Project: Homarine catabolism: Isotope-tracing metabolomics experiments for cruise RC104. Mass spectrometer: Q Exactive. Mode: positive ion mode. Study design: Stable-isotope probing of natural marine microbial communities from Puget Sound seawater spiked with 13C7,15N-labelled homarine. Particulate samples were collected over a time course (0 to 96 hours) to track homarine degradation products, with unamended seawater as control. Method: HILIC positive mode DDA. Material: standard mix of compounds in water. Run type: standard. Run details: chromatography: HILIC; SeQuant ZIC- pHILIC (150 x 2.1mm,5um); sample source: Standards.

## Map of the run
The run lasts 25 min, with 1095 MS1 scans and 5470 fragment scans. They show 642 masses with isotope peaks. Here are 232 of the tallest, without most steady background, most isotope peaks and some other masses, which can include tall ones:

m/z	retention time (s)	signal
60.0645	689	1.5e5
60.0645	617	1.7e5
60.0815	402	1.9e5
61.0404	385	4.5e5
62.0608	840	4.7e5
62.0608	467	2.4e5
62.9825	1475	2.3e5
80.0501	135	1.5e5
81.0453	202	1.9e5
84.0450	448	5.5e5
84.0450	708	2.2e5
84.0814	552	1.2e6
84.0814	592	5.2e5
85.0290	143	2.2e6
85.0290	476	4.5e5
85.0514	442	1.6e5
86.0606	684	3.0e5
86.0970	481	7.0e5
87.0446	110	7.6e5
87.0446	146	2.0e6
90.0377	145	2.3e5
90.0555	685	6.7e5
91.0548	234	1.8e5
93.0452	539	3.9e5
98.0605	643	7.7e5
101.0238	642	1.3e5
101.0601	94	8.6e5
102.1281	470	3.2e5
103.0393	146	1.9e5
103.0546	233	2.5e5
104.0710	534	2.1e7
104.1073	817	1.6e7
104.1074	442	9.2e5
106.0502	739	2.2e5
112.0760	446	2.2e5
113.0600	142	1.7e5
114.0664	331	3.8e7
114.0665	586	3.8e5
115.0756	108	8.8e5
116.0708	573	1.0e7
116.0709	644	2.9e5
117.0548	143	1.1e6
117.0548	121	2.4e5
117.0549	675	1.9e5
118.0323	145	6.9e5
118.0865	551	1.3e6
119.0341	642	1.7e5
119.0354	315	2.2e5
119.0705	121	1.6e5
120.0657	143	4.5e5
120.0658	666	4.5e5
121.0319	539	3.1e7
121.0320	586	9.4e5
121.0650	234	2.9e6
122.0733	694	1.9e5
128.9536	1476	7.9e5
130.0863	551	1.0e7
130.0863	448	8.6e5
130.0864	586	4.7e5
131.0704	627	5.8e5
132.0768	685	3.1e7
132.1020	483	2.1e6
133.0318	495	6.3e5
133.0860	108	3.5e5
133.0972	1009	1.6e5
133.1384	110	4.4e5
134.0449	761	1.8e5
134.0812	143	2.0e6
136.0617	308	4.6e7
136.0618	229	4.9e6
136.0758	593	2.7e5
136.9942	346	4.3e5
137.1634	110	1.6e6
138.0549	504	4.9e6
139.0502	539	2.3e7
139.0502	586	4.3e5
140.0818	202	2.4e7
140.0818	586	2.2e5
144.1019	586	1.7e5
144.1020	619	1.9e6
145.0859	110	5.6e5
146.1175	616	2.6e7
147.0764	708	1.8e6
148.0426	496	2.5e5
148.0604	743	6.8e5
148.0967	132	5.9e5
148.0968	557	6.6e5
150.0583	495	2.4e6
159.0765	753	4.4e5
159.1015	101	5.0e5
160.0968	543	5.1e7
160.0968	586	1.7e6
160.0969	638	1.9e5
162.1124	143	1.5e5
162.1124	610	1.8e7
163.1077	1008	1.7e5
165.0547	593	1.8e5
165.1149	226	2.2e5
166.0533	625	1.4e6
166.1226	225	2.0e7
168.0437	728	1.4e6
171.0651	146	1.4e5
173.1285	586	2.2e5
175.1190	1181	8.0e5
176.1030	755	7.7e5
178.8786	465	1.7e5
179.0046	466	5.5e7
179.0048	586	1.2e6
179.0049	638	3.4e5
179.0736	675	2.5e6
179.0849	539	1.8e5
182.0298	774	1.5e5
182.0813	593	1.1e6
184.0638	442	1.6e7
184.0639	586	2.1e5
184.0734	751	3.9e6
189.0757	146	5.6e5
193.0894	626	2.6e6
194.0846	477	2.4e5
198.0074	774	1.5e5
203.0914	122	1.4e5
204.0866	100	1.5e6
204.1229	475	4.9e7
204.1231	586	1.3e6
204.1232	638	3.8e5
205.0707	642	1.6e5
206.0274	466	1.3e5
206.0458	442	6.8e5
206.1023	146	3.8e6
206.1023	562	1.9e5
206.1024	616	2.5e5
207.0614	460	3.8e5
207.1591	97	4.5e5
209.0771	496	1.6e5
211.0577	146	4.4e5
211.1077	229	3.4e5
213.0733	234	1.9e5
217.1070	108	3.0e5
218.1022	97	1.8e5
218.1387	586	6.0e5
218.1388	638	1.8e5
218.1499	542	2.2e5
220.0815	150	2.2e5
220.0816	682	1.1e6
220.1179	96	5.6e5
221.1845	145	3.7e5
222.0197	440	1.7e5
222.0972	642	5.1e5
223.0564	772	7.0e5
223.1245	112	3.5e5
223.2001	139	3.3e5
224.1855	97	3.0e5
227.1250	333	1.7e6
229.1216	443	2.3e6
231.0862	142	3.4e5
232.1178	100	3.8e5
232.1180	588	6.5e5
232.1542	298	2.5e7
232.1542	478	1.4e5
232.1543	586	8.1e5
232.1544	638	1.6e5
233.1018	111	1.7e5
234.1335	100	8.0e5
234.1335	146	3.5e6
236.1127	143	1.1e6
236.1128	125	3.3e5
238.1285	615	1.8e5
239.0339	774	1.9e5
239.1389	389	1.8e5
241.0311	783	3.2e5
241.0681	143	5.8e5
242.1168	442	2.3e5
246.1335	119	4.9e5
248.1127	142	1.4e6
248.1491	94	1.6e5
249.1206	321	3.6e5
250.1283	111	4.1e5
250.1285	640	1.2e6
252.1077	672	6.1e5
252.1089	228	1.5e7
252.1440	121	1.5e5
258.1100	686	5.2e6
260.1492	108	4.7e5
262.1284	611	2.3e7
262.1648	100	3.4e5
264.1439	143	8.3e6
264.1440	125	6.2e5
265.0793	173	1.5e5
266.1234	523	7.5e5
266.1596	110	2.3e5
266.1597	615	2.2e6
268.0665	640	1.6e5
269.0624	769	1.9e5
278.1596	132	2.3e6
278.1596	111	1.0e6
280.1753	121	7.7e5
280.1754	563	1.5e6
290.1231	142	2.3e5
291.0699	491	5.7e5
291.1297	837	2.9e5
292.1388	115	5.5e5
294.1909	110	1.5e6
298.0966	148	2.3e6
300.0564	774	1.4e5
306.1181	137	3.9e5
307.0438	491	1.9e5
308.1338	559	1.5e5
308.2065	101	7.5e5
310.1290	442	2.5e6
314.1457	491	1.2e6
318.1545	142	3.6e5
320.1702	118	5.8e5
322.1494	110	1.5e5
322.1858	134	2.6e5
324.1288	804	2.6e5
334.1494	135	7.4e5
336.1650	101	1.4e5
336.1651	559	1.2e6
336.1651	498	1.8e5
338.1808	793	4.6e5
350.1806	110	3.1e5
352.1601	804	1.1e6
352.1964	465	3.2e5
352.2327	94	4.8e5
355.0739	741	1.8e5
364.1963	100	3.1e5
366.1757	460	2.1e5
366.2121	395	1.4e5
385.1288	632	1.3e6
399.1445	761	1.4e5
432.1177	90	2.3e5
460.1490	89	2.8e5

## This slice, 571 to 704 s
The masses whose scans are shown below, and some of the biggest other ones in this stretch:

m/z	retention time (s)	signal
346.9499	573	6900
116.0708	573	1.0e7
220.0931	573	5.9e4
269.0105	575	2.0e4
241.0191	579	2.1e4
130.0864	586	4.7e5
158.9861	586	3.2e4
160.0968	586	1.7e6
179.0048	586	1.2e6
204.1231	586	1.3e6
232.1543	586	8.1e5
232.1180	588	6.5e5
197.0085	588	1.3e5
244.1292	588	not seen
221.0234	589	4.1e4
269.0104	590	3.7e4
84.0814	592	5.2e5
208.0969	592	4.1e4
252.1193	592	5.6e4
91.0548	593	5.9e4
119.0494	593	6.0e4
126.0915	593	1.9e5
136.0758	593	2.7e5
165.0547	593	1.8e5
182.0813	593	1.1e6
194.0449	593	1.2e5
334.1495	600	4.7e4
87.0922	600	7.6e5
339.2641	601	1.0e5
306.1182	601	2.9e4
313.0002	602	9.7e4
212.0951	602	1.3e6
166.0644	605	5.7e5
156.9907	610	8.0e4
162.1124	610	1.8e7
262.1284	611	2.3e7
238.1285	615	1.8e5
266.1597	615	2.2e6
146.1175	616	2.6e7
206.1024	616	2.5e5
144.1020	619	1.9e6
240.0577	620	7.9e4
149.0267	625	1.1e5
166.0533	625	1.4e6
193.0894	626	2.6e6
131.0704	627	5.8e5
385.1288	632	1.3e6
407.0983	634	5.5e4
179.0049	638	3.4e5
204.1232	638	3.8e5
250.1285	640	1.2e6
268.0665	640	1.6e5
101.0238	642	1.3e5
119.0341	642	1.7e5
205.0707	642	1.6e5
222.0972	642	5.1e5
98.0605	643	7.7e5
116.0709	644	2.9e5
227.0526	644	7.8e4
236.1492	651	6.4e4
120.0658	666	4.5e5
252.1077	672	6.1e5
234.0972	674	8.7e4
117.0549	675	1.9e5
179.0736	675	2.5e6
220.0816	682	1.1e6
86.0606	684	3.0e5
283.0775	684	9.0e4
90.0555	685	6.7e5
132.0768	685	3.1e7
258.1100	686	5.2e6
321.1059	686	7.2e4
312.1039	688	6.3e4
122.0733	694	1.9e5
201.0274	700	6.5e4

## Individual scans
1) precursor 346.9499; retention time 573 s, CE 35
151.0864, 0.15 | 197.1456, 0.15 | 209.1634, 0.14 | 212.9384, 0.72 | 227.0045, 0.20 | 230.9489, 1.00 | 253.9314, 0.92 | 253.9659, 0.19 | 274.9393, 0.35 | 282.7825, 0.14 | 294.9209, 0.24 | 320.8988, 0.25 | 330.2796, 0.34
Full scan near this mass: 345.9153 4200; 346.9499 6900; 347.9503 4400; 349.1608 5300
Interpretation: Likely inorganic or metal-containing ion.

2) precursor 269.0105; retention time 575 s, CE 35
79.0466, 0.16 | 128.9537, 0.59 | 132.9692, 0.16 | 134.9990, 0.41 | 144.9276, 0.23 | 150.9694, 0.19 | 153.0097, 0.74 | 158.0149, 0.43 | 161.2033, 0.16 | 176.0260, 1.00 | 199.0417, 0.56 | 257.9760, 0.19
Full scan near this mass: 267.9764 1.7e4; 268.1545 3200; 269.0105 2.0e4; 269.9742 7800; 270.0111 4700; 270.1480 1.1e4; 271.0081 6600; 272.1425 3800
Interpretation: Likely metal adduct ion.

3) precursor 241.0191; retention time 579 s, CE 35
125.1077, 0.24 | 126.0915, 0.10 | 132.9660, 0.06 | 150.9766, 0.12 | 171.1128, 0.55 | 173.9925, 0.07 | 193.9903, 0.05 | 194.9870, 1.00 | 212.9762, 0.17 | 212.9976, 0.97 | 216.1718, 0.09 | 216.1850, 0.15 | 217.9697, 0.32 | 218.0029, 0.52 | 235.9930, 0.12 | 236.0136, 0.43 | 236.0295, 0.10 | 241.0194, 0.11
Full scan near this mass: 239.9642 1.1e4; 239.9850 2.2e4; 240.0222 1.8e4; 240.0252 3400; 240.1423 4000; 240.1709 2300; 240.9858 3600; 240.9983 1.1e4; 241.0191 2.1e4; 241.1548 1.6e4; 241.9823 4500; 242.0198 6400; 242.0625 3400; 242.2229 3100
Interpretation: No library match. No confident formula. The spectrum may be mixed.

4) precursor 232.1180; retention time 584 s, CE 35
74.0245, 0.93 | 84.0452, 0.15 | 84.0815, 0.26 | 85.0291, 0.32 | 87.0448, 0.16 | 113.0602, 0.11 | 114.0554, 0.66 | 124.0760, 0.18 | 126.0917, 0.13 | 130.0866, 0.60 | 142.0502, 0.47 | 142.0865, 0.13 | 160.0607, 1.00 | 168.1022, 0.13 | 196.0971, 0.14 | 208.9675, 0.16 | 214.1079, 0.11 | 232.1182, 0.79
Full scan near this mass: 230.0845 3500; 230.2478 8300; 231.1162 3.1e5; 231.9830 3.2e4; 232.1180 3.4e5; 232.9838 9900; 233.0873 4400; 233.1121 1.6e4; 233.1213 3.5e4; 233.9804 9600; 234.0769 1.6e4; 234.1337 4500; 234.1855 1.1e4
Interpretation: Assigned ions: 160.0607 C6H10NO4+, 74.0245 C2H4NO2+. Ion formula C10H18NO5+; adduct and structure open.

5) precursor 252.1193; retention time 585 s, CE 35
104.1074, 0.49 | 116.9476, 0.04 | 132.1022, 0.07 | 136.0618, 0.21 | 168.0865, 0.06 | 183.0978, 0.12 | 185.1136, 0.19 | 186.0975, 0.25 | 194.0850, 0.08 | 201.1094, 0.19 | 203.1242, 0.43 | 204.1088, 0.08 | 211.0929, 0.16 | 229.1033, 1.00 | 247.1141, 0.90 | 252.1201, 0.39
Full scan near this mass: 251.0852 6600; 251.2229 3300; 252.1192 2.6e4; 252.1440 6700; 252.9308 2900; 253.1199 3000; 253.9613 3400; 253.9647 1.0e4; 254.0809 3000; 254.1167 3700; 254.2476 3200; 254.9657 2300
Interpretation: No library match. No confident formula. By mass alone: 136.0618 C5H6N5+, 132.1022 C6H14NO2+, 104.1074 C5H14NO+.

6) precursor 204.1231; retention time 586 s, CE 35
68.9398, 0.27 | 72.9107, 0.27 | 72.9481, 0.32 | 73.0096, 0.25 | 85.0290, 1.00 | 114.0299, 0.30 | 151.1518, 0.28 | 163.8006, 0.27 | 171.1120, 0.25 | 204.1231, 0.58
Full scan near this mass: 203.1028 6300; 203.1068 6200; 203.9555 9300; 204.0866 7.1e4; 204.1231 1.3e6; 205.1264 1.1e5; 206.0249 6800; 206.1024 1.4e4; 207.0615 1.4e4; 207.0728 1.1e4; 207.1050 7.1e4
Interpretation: Ion formula probably C9H18NO4+. Some main peaks are unassigned, so the spectrum may be mixed.

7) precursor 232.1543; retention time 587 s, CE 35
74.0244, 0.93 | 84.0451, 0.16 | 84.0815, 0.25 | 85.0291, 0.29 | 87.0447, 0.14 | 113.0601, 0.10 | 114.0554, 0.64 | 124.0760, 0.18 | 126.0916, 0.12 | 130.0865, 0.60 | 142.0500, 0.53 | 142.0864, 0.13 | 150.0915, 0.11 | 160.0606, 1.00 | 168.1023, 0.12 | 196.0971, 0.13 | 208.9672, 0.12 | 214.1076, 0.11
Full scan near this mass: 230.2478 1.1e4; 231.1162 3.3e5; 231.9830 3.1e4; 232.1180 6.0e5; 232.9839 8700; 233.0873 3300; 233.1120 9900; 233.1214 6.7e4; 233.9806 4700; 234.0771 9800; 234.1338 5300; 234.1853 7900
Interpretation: Assigned ions: 160.0606 C6H10NO4+, 130.0865 C6H12NO2+, 114.0554 C5H8NO2+, 74.0244 C2H4NO2+. Ion formula C11H22NO4+; adduct and structure open.

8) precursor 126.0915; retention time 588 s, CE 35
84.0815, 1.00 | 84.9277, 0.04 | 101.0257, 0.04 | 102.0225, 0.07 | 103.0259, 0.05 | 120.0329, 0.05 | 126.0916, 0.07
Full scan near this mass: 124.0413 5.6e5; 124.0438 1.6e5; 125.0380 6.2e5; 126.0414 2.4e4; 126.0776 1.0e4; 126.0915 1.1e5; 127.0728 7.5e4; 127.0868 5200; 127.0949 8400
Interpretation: Ion formula probably C7H12NO+.

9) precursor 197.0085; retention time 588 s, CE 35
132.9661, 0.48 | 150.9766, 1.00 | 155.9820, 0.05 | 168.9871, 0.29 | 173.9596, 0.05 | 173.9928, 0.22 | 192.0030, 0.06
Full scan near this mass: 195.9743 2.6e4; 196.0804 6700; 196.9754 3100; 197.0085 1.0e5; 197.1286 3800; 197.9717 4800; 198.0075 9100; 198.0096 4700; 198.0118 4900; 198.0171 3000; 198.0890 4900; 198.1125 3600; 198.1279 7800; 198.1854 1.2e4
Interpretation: Likely inorganic or metal-containing ion.

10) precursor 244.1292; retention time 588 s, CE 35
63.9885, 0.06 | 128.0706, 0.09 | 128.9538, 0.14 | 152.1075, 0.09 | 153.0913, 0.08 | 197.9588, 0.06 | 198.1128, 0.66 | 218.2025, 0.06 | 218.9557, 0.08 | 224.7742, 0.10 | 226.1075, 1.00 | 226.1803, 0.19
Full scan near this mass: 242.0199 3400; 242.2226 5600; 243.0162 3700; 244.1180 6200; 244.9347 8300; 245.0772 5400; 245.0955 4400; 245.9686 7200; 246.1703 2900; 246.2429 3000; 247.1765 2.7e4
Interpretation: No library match. No confident formula. By mass alone: 128.0706 C6H10NO2+.

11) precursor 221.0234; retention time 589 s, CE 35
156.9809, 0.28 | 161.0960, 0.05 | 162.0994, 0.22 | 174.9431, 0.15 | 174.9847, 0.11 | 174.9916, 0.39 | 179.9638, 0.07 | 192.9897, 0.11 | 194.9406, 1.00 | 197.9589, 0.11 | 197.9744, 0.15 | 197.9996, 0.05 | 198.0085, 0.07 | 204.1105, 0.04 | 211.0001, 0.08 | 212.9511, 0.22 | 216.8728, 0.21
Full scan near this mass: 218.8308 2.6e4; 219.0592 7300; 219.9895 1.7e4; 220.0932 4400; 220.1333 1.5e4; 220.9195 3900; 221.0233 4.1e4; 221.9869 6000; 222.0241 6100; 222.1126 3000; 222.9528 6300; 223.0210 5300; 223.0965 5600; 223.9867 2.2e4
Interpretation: Likely inorganic or metal-containing ion.

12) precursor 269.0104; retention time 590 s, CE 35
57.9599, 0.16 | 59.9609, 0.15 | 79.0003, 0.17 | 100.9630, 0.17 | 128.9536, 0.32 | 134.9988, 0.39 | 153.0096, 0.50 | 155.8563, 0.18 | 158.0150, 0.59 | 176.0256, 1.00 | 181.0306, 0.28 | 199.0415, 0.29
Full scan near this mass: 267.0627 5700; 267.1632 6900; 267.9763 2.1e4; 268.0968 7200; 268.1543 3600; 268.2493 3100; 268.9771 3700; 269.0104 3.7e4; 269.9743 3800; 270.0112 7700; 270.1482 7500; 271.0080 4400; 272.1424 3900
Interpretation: Likely metal adduct ion.

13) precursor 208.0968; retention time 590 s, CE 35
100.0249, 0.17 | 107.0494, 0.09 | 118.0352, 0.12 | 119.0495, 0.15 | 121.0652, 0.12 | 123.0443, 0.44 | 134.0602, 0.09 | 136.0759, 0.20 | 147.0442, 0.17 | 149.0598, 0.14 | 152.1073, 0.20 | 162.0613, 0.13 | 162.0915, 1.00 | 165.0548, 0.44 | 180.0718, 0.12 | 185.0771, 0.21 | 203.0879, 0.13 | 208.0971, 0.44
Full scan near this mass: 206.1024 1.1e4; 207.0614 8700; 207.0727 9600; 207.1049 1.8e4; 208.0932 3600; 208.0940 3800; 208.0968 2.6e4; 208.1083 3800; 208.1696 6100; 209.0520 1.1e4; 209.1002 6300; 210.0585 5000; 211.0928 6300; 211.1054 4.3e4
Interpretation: Assigned product ions: 165.0548 C9H9O3+, 162.0915 C10H12NO+. Ion formula C11H14NO3+; adduct and structure open.

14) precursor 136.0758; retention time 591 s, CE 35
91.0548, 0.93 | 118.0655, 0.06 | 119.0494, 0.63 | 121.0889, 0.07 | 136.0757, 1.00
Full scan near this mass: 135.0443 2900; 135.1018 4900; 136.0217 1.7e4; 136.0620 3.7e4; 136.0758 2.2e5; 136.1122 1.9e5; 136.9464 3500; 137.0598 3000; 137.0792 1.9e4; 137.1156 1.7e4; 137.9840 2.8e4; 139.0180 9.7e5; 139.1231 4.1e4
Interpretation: Assigned ions: 119.0494 C8H7O+, 118.0655 C8H8N+, 91.0548 C7H7+. Ion formula C8H10NO+; adduct and structure open. May be an in-source fragment.

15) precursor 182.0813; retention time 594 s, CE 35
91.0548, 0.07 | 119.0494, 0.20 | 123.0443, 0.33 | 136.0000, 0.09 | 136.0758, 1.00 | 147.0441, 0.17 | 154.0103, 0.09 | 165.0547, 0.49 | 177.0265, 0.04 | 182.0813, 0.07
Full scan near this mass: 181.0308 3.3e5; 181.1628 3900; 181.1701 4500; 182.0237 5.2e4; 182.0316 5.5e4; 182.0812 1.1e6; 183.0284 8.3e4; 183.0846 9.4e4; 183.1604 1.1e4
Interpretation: The precursor loses H3N (ammonia) to 165.0547, CH2O2 (formic acid (or H2O + CO)) to 136.0758. Characteristic ions: 136.0758 tyrosine immonium. C9H11NO3, seen as [M+H]+. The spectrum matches Tyrosine, NC(Cc1ccc(O)cc1)C(=O)O (MSI level 2). A positional isomer or stereoisomer could give the same spectrum.

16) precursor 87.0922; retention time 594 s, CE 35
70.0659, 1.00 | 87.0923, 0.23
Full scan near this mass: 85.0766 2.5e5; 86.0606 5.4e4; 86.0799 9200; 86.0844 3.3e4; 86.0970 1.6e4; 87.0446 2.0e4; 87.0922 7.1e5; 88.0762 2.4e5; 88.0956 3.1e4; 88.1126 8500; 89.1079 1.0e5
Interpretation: C4H11N2+; most likely C4H10N2 as [M+H]+. No structure assigned.

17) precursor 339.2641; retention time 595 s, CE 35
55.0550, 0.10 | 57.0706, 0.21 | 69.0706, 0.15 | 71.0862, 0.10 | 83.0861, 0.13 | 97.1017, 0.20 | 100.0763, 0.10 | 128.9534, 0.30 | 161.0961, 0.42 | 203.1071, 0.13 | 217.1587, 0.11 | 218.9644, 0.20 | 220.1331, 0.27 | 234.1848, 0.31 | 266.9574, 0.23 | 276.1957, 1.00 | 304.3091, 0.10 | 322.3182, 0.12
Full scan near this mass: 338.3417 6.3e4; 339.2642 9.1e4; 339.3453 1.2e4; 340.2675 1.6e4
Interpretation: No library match. No confident formula. By mass alone: 100.0763 C5H10NO+, 97.1017 C7H13+, 83.0861 C6H11+, 71.0862 C5H11+.

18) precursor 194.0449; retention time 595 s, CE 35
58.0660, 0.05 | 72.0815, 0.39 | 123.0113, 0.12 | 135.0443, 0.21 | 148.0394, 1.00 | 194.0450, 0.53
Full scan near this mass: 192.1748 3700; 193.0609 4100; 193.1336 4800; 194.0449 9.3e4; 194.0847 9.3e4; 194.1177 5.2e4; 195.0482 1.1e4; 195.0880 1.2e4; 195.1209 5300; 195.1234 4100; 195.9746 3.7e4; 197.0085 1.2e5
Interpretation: Peaks explained: 148.0394 C8H6NO2+, 135.0443 C8H7O2+. Tentatively Dopachrome, O=C1C=C2CC(C(=O)O)NC2=CC1=O (C9H7NO4, [M+H]+). The spectrum may be mixed.
Possible structures for C9H7NO4 [M+H]+ (probability): 69% Dopachrome, O=C1C=C2CC(C(=O)O)NC2=CC1=O; 31% something else

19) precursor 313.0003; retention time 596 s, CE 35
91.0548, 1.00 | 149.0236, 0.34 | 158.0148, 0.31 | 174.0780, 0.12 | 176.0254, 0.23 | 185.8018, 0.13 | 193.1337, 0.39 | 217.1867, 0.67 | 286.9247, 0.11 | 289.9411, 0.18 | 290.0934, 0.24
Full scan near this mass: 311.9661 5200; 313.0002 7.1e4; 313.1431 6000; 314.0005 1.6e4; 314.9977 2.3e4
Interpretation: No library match. No confident formula. By mass alone: 91.0548 C7H7+.

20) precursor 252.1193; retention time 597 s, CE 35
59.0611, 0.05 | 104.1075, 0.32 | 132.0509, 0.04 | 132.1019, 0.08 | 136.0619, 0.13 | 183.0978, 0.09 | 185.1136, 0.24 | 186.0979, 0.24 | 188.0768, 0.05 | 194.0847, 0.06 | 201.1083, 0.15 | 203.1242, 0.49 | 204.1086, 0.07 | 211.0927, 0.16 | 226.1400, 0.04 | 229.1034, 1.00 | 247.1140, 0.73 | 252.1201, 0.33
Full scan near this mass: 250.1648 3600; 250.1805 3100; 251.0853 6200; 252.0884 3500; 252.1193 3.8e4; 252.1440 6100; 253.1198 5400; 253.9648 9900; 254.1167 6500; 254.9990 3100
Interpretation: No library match. No confident formula. By mass alone: 136.0619 C5H6N5+, 132.1019 C6H14NO2+, 104.1075 C5H14NO+.

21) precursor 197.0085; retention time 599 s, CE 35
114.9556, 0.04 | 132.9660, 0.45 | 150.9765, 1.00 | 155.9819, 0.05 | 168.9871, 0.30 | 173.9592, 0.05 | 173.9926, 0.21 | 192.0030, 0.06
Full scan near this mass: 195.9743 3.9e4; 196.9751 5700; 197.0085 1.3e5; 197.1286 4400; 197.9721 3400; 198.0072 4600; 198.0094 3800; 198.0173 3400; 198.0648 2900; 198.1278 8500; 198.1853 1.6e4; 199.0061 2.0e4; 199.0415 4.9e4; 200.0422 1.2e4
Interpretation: Likely inorganic or metal-containing ion.

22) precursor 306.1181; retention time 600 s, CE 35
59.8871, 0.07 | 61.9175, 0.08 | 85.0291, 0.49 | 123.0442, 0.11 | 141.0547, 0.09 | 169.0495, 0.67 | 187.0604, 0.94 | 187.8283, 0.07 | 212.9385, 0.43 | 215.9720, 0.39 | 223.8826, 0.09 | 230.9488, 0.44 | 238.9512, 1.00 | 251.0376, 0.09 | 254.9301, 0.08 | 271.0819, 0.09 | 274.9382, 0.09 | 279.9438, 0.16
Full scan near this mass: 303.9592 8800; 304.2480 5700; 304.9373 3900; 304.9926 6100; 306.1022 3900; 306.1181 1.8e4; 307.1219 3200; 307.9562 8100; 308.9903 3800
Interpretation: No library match. No confident formula. By mass alone: 141.0547 C7H9O3+, 123.0442 C7H7O2+, 85.0291 C4H5O2+.

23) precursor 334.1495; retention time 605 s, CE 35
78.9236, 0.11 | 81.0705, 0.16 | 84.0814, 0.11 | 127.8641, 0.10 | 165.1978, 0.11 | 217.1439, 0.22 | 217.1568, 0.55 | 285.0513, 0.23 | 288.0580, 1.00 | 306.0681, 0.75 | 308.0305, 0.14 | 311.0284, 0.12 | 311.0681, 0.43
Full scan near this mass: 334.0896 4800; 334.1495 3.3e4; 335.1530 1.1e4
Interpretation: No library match. No confident formula. By mass alone: 84.0814 C5H10N+, 81.0705 C6H9+.

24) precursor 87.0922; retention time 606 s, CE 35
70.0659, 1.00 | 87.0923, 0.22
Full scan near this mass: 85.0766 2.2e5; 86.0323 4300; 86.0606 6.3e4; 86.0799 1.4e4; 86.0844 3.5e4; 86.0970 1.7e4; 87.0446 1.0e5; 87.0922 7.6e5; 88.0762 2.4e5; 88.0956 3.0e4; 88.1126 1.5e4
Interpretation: C4H11N2+; most likely C4H10N2 as [M+H]+. No structure assigned.
Possible structures for C4H10N2 [M+H]+ (probability): 11% 2-methylprop-1-ene-1,1-diamine, CC(C)=C(N)N; 4% 1-imino-2-methylpropan-2-amine, CC(C)(N)C=N; 4% but-3-ene-1,1-diamine, C=CCC(N)N; 4% 2-(methylideneamino)propan-2-amine, C=NC(C)(C)N; 3% pyrrolidin-3-amine, NC1CCNC1; 74% something else

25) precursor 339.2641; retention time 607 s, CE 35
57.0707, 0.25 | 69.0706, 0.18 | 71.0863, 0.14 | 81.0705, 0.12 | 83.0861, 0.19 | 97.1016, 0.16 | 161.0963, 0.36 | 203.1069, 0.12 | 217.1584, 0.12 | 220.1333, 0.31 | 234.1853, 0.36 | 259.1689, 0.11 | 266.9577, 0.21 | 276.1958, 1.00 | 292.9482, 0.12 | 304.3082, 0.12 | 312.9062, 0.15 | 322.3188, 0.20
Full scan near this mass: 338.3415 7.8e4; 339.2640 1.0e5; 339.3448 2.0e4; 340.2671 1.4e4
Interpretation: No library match. No confident formula. By mass alone: 161.0963 C11H13O+, 97.1016 C7H13+, 83.0861 C6H11+, 81.0705 C6H9+.

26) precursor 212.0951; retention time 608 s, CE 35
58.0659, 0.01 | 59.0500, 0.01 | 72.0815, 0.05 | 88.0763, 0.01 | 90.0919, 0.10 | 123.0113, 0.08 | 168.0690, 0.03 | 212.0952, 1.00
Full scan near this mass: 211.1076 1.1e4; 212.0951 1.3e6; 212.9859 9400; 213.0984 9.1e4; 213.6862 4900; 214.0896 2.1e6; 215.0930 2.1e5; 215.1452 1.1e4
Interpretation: Assigned product ions: 168.0690 C5H14NO3S+, 123.0113 C3H7O3S+, 90.0919 C4H12NO+, 72.0815 C4H10N+. Ion formula C7H18NO4S+; adduct and structure open.

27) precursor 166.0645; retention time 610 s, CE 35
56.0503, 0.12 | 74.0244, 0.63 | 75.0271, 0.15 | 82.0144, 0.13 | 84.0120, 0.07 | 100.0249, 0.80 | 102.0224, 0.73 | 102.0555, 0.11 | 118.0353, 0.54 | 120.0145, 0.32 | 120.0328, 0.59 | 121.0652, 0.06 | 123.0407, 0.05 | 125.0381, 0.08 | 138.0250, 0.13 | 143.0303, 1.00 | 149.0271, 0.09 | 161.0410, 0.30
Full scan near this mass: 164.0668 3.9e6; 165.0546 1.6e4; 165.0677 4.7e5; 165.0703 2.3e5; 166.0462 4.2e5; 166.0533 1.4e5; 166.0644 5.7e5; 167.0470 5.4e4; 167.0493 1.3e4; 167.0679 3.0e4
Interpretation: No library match. No confident formula. By mass alone: 121.0652 C8H9O+, 102.0555 C4H8NO2+. The spectrum may be mixed.

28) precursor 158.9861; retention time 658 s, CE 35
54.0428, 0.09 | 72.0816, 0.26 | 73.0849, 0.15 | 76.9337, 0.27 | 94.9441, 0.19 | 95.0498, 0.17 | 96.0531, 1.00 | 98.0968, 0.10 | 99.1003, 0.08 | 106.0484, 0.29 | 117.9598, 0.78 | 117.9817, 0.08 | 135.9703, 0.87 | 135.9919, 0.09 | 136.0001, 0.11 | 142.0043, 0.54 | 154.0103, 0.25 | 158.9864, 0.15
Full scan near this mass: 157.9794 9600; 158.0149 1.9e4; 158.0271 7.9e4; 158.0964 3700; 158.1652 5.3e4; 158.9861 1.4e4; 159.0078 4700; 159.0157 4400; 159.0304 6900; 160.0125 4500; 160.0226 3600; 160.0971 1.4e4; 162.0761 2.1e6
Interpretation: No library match. No confident formula. The spectrum may be mixed.

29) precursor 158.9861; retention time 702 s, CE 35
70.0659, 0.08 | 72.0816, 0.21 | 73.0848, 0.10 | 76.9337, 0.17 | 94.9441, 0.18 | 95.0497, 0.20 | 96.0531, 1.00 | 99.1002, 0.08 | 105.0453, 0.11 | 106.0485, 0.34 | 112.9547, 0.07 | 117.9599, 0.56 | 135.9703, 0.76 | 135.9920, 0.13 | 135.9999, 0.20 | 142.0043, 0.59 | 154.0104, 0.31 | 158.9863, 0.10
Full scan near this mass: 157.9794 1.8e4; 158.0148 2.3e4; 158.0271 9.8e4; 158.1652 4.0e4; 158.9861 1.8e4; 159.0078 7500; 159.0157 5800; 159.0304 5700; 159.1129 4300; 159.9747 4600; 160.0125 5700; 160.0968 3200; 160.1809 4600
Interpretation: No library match. No confident formula. The spectrum may be mixed.

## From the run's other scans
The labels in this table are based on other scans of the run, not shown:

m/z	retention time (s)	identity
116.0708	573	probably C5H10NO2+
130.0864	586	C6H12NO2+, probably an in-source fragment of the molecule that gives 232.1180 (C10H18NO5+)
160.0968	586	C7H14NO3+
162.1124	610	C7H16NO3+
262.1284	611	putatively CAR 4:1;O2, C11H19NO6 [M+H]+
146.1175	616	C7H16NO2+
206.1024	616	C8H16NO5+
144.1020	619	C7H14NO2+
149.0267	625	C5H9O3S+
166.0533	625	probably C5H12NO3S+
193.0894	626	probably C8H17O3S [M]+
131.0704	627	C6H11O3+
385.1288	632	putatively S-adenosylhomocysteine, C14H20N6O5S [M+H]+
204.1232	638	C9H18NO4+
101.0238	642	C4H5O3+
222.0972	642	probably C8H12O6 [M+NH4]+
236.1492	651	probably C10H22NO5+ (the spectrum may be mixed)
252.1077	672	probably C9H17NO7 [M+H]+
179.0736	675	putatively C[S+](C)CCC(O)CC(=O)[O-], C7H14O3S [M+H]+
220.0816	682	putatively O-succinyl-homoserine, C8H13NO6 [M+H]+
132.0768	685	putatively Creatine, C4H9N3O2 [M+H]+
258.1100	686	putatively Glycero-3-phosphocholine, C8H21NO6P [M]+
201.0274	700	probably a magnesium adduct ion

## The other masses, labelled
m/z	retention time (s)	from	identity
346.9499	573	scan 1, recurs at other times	probably an inorganic or metal-containing ion (perhaps background, or a peak's tail)
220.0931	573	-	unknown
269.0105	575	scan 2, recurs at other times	probably a metal adduct ion (perhaps background, or a peak's tail)
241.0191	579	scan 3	unknown
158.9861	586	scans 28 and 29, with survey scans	probably an isotope peak of 156.9907
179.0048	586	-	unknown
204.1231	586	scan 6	tentatively C9H18NO4+ (the spectrum may be mixed)
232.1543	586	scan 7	C11H22NO4+
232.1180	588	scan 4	C10H18NO5+
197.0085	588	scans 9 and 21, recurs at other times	probably an inorganic or metal-containing ion (perhaps background, or a peak's tail)
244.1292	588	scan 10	unknown
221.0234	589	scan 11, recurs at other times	probably an inorganic or metal-containing ion (perhaps background, or a peak's tail)
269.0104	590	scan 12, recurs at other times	probably a metal adduct ion (perhaps background, or a peak's tail)
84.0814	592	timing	probably an in-source fragment of the molecule that gives 232.1180 (C10H18NO5+)
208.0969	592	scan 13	C11H14NO3+
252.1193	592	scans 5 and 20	unknown
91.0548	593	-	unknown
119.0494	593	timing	probably an in-source fragment of the molecule that gives 182.0813 (putatively Tyrosine)
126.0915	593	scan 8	tentatively C7H12NO+
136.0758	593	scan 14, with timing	C8H10NO+, probably an in-source fragment of the molecule that gives 182.0813 (putatively Tyrosine)
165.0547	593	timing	probably [M+H-NH3]+ of the molecule that gives 182.0813 (putatively Tyrosine)
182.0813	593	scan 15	putatively Tyrosine, C9H11NO3 [M+H]+
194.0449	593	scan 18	tentatively Dopachrome, C9H7NO4 [M+H]+ (the spectrum may be mixed)
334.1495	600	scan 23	unknown
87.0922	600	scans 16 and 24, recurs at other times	probably C4H10N2 [M+H]+ (perhaps background, or a peak's tail)
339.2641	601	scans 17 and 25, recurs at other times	unknown (perhaps background, or a peak's tail)
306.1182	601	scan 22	unknown
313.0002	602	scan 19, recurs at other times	unknown (perhaps background, or a peak's tail)
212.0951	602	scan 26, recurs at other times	C7H18NO4S+ (perhaps background, or a peak's tail)
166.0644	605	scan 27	unknown
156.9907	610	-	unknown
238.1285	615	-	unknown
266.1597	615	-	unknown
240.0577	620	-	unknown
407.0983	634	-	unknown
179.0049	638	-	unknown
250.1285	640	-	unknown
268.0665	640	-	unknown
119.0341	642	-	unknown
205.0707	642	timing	probably [M+H]+ of the molecule that gives 222.0972 (C8H12O6)
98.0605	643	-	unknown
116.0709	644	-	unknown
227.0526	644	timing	probably [M+Na]+ of the molecule that gives 222.0972 (C8H12O6)
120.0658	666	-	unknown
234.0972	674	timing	probably [M+H-H2O]+ of the molecule that gives 252.1077 (C9H17NO7)
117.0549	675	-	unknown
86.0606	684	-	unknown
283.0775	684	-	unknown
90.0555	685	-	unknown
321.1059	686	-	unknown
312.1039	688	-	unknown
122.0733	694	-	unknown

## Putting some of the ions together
- At 593 s, 4 masses probably come from one molecule, putatively Tyrosine (C9H11NO3): 182.0813 [M+H]+, 165.0547 [M+H-NH3]+, 119.0494 fragment and 136.0758 fragment.
- At 642 s, 3 masses probably come from one molecule, C8H12O6: 222.0972 [M+NH4]+, 205.0707 [M+H]+ and 227.0526 [M+Na]+.
- At 672 s, 2 masses probably come from one molecule, C9H17NO7: 252.1077 [M+H]+ and 234.0972 [M+H-H2O]+.